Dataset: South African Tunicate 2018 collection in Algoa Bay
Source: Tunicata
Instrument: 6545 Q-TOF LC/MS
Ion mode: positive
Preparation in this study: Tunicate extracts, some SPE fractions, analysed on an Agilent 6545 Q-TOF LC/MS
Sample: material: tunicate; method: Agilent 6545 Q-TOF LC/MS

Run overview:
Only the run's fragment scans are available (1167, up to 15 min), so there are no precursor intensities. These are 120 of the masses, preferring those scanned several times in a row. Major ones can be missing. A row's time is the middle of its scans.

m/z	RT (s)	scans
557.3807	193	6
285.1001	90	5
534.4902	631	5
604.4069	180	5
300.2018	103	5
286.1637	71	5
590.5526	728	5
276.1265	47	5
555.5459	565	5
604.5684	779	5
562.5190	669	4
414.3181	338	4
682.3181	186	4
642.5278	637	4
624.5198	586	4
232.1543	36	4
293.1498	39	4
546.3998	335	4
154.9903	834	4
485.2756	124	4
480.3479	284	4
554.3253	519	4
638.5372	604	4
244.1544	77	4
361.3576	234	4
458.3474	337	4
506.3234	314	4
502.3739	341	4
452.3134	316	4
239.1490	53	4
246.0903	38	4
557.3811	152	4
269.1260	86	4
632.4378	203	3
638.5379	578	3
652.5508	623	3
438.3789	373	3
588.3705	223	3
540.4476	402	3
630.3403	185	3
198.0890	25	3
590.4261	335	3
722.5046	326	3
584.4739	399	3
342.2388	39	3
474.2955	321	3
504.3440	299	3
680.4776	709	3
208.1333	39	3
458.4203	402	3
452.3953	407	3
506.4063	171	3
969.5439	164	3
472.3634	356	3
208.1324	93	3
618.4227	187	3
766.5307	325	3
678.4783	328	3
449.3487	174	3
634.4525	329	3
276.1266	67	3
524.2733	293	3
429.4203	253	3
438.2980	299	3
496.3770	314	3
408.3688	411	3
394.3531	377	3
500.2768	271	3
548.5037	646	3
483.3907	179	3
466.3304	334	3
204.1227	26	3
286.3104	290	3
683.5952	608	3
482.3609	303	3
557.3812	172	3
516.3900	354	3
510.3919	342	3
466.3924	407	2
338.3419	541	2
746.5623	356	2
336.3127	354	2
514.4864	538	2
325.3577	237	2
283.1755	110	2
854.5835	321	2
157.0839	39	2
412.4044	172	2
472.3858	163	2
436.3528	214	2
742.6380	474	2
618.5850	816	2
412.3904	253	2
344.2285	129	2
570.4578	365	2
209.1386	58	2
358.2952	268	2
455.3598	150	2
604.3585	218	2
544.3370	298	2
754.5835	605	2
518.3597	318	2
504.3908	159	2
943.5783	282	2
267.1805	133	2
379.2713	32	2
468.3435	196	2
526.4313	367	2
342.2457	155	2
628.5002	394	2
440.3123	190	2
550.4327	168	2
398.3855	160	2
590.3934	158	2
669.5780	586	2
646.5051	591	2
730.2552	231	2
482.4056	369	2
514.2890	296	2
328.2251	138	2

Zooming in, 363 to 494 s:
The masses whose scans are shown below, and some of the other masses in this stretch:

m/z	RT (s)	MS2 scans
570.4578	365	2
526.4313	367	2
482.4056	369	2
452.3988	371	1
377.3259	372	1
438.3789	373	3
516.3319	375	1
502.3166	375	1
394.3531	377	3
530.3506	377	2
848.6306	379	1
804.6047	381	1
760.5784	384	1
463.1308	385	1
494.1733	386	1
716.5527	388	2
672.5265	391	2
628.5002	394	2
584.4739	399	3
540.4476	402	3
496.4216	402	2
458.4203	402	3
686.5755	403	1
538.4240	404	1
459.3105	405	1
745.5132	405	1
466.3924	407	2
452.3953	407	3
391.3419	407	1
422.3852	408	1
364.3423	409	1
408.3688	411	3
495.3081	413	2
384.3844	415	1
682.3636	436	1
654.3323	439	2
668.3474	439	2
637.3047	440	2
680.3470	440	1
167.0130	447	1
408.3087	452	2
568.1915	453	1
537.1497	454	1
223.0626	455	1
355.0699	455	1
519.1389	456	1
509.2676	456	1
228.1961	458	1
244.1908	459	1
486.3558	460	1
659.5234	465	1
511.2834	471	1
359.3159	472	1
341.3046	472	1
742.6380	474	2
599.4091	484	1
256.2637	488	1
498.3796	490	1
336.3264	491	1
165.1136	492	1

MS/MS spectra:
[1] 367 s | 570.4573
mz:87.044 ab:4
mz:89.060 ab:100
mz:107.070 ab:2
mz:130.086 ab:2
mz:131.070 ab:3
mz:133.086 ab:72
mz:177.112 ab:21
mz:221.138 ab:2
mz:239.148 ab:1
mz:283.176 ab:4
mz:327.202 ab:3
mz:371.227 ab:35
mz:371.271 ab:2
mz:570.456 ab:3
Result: Ion C29H64NO9+, likely [M+NH4]+ of C29H60O9; structure open. Estimated probability 0.96. Likely class: Organooxygen compounds.
Possible structures for C29H60O9 [M+NH4]+ (probability): CCCCCCCCCCCC(C)OCCOCCOCCOCCOCCOCCOCCOCCO (0.26); CCCCCCCCCCCCCOCCOCCOCCOCCOCCOCCOCCOCCO (0.14); CCCCCCCCCCC(CC)OCCOCCOCCOCCOCCOCCOCCOCCO (in silico) (0.04); CCCCCCC(CCCCCC)OCCOCCOCCOCCOCCOCCOCCOCCO (in silico) (0.03); other (0.53)

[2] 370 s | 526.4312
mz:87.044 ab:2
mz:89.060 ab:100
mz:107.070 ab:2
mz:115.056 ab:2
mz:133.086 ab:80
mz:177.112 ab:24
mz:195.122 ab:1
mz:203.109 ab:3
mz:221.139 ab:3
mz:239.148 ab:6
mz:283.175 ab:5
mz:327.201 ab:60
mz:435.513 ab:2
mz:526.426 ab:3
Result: Ion C27H60NO8+, likely [M+NH4]+ of C27H56O8; structure open. Estimated probability 0.99.
Possible structures for C27H56O8 [M+NH4]+ (probability): CCCCCCCCCCCCCOCCOCCOCCOCCOCCOCCOCCO (0.19); CCCCCCCCCCCC(C)OCCOCCOCCOCCOCCOCCOCCO (in silico) (0.10); other (0.71)

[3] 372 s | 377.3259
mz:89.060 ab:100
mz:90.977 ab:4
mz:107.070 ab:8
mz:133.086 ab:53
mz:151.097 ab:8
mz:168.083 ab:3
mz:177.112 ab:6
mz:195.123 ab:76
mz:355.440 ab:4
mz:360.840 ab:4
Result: Ion C21H45O5+, likely [M+H]+ of C21H44O5; structure open. Estimated probability 0.98. Likely class: Organooxygen compounds.
Possible structures for C21H44O5 [M+H]+ (probability): 2-[2-[2-(2-tridecoxyethoxy)ethoxy]ethoxy]ethanol, CCCCCCCCCCCCCOCCOCCOCCOCCO (0.46); 2-[2-[2-[2-(11-methyldodecoxy)ethoxy]ethoxy]ethoxy]ethanol, CC(C)CCCCCCCCCCOCCOCCOCCOCCO (0.03); other (0.51)

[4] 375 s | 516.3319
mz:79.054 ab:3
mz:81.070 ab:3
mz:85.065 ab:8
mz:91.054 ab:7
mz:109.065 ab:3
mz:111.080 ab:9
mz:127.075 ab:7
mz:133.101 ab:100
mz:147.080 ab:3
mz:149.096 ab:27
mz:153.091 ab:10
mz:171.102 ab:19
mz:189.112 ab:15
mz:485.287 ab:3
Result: Small ions: 171.102 C9H15O3+, 149.096 C10H13O+, 133.101 C10H13+, 111.080 C7H11O+, 85.065 C5H9O+. Ranked ion formulas (unconfirmed): C30H46NO6+, score 0.84.

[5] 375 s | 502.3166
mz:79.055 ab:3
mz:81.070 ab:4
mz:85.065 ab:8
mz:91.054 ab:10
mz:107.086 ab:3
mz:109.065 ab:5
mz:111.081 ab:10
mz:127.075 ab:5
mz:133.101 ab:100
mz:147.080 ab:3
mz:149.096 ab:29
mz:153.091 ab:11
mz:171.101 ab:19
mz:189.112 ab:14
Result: [M+NH4]+ of C29H40O6; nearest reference CCCc1ccc(C2OC(C(O)CO)C3OC(c4ccc(CCC)cc4)OC(CCC)C3O2)cc1, or a close isomer.

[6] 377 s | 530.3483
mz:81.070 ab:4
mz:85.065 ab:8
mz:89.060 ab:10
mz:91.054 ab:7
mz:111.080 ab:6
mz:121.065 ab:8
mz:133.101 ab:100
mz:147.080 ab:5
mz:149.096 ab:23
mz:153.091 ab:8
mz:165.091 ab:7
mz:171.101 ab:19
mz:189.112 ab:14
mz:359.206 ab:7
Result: Ion C31H48NO6+, likely [M+NH4]+ of C31H44O6; structure open. Estimated probability 0.87. Likely class: Benzene and substituted derivatives.

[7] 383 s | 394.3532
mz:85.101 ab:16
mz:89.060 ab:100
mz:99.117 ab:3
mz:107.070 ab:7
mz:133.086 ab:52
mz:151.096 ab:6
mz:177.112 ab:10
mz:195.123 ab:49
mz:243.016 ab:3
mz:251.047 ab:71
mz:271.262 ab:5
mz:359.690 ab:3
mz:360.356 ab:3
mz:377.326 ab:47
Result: Elutes with scan 3, and the two masses fit one molecule, C21H44O5, as [M+H]+ there and [M+NH4]+ here. So this ion is probably C21H48NO5+.
Possible structures for C21H44O5 [M+NH4]+ (probability): 2-[2-[2-(2-tridecoxyethoxy)ethoxy]ethoxy]ethanol, CCCCCCCCCCCCCOCCOCCOCCOCCO (0.13); 2-[2-[2-(2-tridecan-7-yloxyethoxy)ethoxy]ethoxy]ethanol, CCCCCCC(CCCCCC)OCCOCCOCCOCCO (0.06); CCCCCCCCCCCC(C)OCCOCCOCCOCCO (in silico) (0.04); other (0.77)

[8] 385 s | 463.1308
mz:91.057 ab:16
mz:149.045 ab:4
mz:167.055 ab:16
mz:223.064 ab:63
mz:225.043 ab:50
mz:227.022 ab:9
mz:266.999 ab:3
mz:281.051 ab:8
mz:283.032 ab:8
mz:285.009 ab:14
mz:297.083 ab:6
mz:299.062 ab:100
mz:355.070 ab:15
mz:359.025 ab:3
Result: Likely siloxane background ion. Estimated probability 0.92.

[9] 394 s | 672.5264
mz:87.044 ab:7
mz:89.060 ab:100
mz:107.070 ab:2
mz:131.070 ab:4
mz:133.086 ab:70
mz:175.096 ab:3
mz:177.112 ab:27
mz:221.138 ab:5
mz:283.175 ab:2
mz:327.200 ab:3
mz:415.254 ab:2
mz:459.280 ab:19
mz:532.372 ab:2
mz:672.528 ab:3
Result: Assigned ions: 177.112 C8H17O4+, 133.086 C6H13O3+, 89.060 C4H9O2+. Ion C34H74NO11+, likely [M+NH4]+ of C34H70O11; structure open. Estimated probability 0.93. Likely class: Organooxygen compounds.
Possible structures for C34H70O11 [M+NH4]+ (probability): CCCCCCCCCCCCCCOCCOCCOCCOCCOCCOCCOCCOCCOCCOCCO (0.28); CCCCCCCCCCCCC(C)OCCOCCOCCOCCOCCOCCOCCOCCOCCOCCO (in silico) (0.05); other (0.67)

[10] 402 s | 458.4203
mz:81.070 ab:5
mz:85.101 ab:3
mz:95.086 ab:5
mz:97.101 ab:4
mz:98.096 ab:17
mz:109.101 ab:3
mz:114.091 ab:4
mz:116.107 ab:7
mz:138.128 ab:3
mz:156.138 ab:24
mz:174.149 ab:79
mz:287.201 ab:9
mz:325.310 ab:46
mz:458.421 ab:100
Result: Ion C27H56NO4+, likely [M+H]+ of C27H55NO4; structure open. Estimated probability 0.92. Likely class: Fatty Acyls.
Possible structures for C27H55NO4 [M+H]+ (probability): CCCCCCCCCCCCCCCCCC(=O)OC(C)CN(CC(C)O)CC(C)O (in silico) (0.10); other (0.90)

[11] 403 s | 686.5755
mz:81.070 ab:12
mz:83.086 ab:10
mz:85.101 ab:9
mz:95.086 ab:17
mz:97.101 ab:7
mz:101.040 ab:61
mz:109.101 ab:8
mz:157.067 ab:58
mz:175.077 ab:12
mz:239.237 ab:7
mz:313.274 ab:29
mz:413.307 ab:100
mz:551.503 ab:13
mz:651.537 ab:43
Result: Fragments are those of a diacylglycerol. Mass fits DG 16:0_24:6, C43H72O5, as [M+NH4]+.

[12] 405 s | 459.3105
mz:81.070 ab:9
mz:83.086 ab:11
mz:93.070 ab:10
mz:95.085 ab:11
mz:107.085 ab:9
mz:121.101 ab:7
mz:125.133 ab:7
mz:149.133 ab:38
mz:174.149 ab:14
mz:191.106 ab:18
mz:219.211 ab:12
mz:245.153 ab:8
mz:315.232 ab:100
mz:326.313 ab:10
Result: Fragment formulas: 315.232 C21H31O2+, 219.211 C16H27+, 191.106 C12H15O2+, 149.133 C11H17+, 95.085 C7H11+, 83.086 C6H11+. Ion C28H43O5+, likely [M+H]+ of C28H42O5; structure open. Estimated probability 0.93. Likely class: Prenol lipids.
Possible structures for C28H42O5 [M+H]+ (probability): Chaxine B, CC(C)C(C)C=CC(C)C1CCC2C(=CC(=O)OC3(C)CCC(O)CC3=O)C(=O)CCC21C (0.41); CC(C)C(C)C=CC(C)C1CCC2C(=CC(=O)OC3CCC(C)(O)C(=O)C3)C(=O)CCC21C (0.16); other (0.43)

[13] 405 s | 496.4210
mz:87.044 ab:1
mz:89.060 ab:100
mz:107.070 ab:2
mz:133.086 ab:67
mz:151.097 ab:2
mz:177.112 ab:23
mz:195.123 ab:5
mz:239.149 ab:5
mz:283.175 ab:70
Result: Assigned ions: 283.175 C12H27O7+, 239.149 C10H23O6+, 195.123 C8H19O5+. Ion C26H58NO7+, likely [M+NH4]+ of C26H54O7; structure open. Estimated probability 0.92. Likely class: Organooxygen compounds.

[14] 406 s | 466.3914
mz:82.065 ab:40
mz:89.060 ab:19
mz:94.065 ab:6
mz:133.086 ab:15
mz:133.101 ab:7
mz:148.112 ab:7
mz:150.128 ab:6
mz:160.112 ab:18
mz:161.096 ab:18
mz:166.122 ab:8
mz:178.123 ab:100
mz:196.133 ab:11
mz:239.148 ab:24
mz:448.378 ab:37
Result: Small ions: 160.112 C11H14N+, 133.101 C10H13+, 133.086 C6H13O3+, 89.060 C4H9O2+, 82.065 C5H8N+. Commonly read as 89.060 (polyethylene glycol unit), though other structures fit.

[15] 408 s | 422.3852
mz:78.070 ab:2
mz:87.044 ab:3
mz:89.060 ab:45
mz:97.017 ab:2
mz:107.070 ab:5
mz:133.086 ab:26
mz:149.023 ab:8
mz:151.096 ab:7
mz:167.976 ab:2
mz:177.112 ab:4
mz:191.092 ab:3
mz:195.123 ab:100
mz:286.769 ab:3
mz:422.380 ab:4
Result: Fragment formulas: 195.123 C8H19O5+, 151.096 C6H15O4+. [M+NH4]+ of C23H48O5; a weak lead is 2-[2-[2-(2-pentadecoxyethoxy)ethoxy]ethoxy]ethanol, CCCCCCCCCCCCCCCOCCOCCOCCOCCO or something close to it. Estimated probability 0.52.
Possible structures for C23H48O5 [M+NH4]+ (probability): 2-[2-[2-(2-pentadecoxyethoxy)ethoxy]ethoxy]ethanol, CCCCCCCCCCCCCCCOCCOCCOCCOCCO (0.40); other (0.60)

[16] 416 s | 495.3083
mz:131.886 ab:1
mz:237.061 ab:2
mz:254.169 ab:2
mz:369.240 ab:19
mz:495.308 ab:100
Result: Composition C29H44NaO5+; not identified further. Another ion of the same compound would help confirm this. Estimated probability 0.91.

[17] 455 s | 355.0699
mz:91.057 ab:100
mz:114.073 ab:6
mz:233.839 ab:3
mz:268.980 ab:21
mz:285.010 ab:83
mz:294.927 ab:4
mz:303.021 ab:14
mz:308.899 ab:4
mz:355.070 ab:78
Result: Likely siloxane background ion. Estimated probability 0.95.

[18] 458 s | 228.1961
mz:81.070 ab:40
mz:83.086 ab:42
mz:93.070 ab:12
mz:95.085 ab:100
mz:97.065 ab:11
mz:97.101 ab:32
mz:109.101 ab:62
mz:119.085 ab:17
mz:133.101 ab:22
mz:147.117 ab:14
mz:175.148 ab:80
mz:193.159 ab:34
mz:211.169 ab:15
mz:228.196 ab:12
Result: Fragments: 193.159 C13H21O+, 175.148 C13H19+, 109.101 C8H13+, 95.085 C7H11+, 83.086 C6H11+, 81.070 C6H9+. Composition C13H26NO2+; not identified further. Estimated probability 1.00. Likely class: Fatty Acyls.

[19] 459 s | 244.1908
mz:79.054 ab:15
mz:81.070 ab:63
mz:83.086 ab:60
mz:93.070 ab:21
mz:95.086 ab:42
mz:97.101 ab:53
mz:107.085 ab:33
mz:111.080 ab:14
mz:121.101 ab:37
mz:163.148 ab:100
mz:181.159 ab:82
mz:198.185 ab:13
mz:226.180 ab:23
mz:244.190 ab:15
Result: Composition C13H26NO3+; not identified further. Estimated probability 1.00.

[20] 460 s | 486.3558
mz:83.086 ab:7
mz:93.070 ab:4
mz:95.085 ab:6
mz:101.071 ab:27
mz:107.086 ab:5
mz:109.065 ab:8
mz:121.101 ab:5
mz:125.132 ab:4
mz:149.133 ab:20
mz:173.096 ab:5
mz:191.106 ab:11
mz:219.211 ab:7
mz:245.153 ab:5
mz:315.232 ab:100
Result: Small ions: 149.133 C11H17+, 109.065 C7H9O+, 101.071 C4H9N2O+, 95.085 C7H11+, 83.086 C6H11+. Ranked ion formulas (unconfirmed): C30H48NO4+, score 0.30.

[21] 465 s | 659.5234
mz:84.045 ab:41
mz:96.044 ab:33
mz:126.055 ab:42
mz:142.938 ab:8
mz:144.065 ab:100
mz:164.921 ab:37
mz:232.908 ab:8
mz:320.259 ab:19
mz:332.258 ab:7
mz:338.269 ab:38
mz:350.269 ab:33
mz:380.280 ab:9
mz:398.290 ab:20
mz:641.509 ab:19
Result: Fragments: 144.065 C6H10NO3+, 126.055 C6H8NO2+. Ion C36H71N2O8+, likely [M+H]+ of C36H70N2O8; structure open. Estimated probability 0.83.

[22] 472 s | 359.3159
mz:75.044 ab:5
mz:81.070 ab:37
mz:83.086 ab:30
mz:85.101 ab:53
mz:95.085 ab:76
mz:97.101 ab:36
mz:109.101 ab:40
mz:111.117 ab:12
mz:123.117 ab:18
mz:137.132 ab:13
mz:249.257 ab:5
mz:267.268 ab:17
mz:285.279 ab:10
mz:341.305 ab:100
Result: C21H42O4, [M+H]+: MG 18:0 or an isomer (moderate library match). (monoacylglycerol)

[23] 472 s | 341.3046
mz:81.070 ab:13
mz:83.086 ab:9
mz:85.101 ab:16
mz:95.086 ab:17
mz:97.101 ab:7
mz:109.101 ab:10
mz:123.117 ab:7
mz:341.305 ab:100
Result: Appears at about the same time as scan 22, and together they fit one molecule, C21H42O4, as [M+H]+ there and [M+H-H2O]+ here. The ion is then C21H41O3+.

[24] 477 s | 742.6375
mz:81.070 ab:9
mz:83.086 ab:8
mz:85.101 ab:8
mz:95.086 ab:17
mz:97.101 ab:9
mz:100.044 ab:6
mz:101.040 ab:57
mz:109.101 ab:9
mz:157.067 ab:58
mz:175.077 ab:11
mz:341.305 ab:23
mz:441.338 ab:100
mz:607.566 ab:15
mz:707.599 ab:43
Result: Fragments: 707.599 C47H79O4+, 441.338 C29H45O3+, 341.305 C21H41O3+. Fragments are those of a diacylglycerol. Mass fits DG 18:0_26:6, C47H80O5, as [M+NH4]+.

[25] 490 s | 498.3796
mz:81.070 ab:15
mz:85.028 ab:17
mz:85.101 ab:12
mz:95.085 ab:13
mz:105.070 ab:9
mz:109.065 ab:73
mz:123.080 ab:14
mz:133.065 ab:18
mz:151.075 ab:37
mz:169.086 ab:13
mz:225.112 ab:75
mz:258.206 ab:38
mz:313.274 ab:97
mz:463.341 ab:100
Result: Peaks explained: 463.341 C28H47O5+, 313.274 C19H37O3+. Composition C28H52NO6+; not identified further. Estimated probability 0.98.

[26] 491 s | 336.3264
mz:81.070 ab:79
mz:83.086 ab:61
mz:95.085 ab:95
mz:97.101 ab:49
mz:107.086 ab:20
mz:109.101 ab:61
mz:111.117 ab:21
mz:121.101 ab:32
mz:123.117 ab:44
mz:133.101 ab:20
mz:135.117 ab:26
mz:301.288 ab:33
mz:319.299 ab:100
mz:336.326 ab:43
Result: Fragment formulas: 319.299 C22H39O+, 109.101 C8H13+, 97.101 C7H13+, 95.085 C7H11+, 83.086 C6H11+, 81.070 C6H9+. Ion C22H42NO+, likely [M+H]+ of C22H41NO; structure open. Estimated probability 0.95.

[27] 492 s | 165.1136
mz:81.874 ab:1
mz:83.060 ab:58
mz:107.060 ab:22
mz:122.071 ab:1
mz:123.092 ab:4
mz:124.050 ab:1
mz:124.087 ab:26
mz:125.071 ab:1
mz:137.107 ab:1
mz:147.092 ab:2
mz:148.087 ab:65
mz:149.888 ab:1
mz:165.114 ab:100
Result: Assigned product ions: 148.087 C8H10N3+, 124.087 C6H10N3+, 107.060 C6H7N2+, 83.060 C4H7N2+. Composition C8H13N4+; not identified further. Estimated probability 1.00.

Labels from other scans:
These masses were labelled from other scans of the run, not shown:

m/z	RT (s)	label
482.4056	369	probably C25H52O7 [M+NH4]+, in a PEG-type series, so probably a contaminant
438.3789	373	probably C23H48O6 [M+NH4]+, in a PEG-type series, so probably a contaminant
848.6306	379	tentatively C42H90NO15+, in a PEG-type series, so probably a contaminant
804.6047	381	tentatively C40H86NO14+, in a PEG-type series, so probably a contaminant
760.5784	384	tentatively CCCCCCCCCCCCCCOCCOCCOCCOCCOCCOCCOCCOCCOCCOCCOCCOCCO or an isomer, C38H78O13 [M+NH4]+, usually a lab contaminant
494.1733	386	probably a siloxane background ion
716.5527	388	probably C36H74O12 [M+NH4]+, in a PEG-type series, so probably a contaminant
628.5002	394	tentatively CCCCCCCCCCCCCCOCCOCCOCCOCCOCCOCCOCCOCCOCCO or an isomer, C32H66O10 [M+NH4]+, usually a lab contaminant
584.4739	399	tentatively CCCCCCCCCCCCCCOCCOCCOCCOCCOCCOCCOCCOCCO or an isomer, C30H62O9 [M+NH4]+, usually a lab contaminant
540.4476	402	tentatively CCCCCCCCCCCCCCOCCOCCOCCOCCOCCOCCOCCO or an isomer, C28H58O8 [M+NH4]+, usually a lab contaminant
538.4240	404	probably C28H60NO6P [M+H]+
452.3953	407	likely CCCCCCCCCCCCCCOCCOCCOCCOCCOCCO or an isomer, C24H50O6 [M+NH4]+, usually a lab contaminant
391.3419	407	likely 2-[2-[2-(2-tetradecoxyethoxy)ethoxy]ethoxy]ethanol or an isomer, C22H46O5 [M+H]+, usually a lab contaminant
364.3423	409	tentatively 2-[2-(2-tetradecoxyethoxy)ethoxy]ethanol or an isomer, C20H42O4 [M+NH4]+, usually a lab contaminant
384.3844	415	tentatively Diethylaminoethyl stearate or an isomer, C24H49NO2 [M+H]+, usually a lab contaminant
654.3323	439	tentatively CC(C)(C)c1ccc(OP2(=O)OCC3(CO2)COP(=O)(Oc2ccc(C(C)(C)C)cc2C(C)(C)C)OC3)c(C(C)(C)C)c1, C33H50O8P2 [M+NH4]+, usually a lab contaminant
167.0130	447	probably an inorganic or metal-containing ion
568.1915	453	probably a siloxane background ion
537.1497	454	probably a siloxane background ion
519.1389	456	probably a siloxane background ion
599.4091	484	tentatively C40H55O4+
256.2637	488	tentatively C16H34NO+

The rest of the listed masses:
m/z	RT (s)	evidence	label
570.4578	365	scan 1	probably C29H60O9 [M+NH4]+, in a PEG-type series, so probably a contaminant
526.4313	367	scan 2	probably C27H56O8 [M+NH4]+, in a PEG-type series, so probably a contaminant
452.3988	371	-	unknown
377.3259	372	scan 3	probably C21H44O5 [M+H]+
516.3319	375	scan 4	unknown
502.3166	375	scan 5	tentatively CCCc1ccc(C2OC(C(O)CO)C3OC(c4ccc(CCC)cc4)OC(CCC)C3O2)cc1 or an isomer, C29H40O6 [M+NH4]+
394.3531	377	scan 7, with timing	probably [M+NH4]+ of the molecule that gives 377.3259 (C21H44O5)
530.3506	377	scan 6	probably C31H44O6 [M+NH4]+
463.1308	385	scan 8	probably a siloxane background ion
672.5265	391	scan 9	probably C34H70O11 [M+NH4]+, in a PEG-type series, so probably a contaminant
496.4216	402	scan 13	probably C26H54O7 [M+NH4]+, in a PEG-type series, so probably a contaminant
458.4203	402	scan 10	probably C27H55NO4 [M+H]+
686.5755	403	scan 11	DG 16:0_24:6, C43H72O5 [M+NH4]+
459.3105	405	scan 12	probably C28H42O5 [M+H]+
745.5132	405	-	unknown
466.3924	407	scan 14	unknown
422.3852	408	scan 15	tentatively 2-[2-[2-(2-pentadecoxyethoxy)ethoxy]ethoxy]ethanol or an isomer, C23H48O5 [M+NH4]+, usually a lab contaminant
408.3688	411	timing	probably [M+NH4]+ of the molecule that gives 391.3419 (C22H46O5), usually a lab contaminant
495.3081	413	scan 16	probably C29H44NaO5+
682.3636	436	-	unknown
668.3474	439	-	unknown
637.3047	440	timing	probably [M+H]+ of the molecule that gives 654.3323 (C33H50O8P2), usually a lab contaminant
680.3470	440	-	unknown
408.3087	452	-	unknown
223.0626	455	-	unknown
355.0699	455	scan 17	probably a siloxane background ion
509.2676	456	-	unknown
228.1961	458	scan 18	C13H26NO2+
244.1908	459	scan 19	C13H26NO3+
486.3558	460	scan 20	unknown
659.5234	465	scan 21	probably C36H70N2O8 [M+H]+
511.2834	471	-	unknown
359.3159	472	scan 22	tentatively MG 18:0 or an isomer, C21H42O4 [M+H]+
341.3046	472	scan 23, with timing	probably [M+H-H2O]+ of the molecule that gives 359.3159 (tentatively MG 18:0 or an isomer)
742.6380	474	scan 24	DG 18:0_26:6, C47H80O5 [M+NH4]+
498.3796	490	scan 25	C28H52NO6+
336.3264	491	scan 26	probably C22H41NO [M+H]+
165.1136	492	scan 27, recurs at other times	C8H13N4+ (perhaps background, or a peak's tail)

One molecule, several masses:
- At 372 s, 2 masses probably come from one molecule, C21H44O5: 377.3259 [M+H]+ and 394.3531 [M+NH4]+.
- At 407 s, 2 masses probably come from one molecule, likely 2-[2-[2-(2-tetradecoxyethoxy)ethoxy]ethoxy]ethanol or an isomer (C22H46O5), usually a lab contaminant: 391.3419 [M+H]+ and 408.3688 [M+NH4]+.
- At 439 s, 2 masses probably come from one molecule, tentatively CC(C)(C)c1ccc(OP2(=O)OCC3(CO2)COP(=O)(Oc2ccc(C(C)(C)C)cc2C(C)(C)C)OC3)c(C(C)(C)C)c1 (C33H50O8P2), usually a lab contaminant: 654.3323 [M+NH4]+ and 637.3047 [M+H]+.
- At 472 s, 2 masses probably come from one molecule, tentatively MG 18:0 or an isomer (C21H42O4): 359.3159 [M+H]+ and 341.3046 [M+H-H2O]+.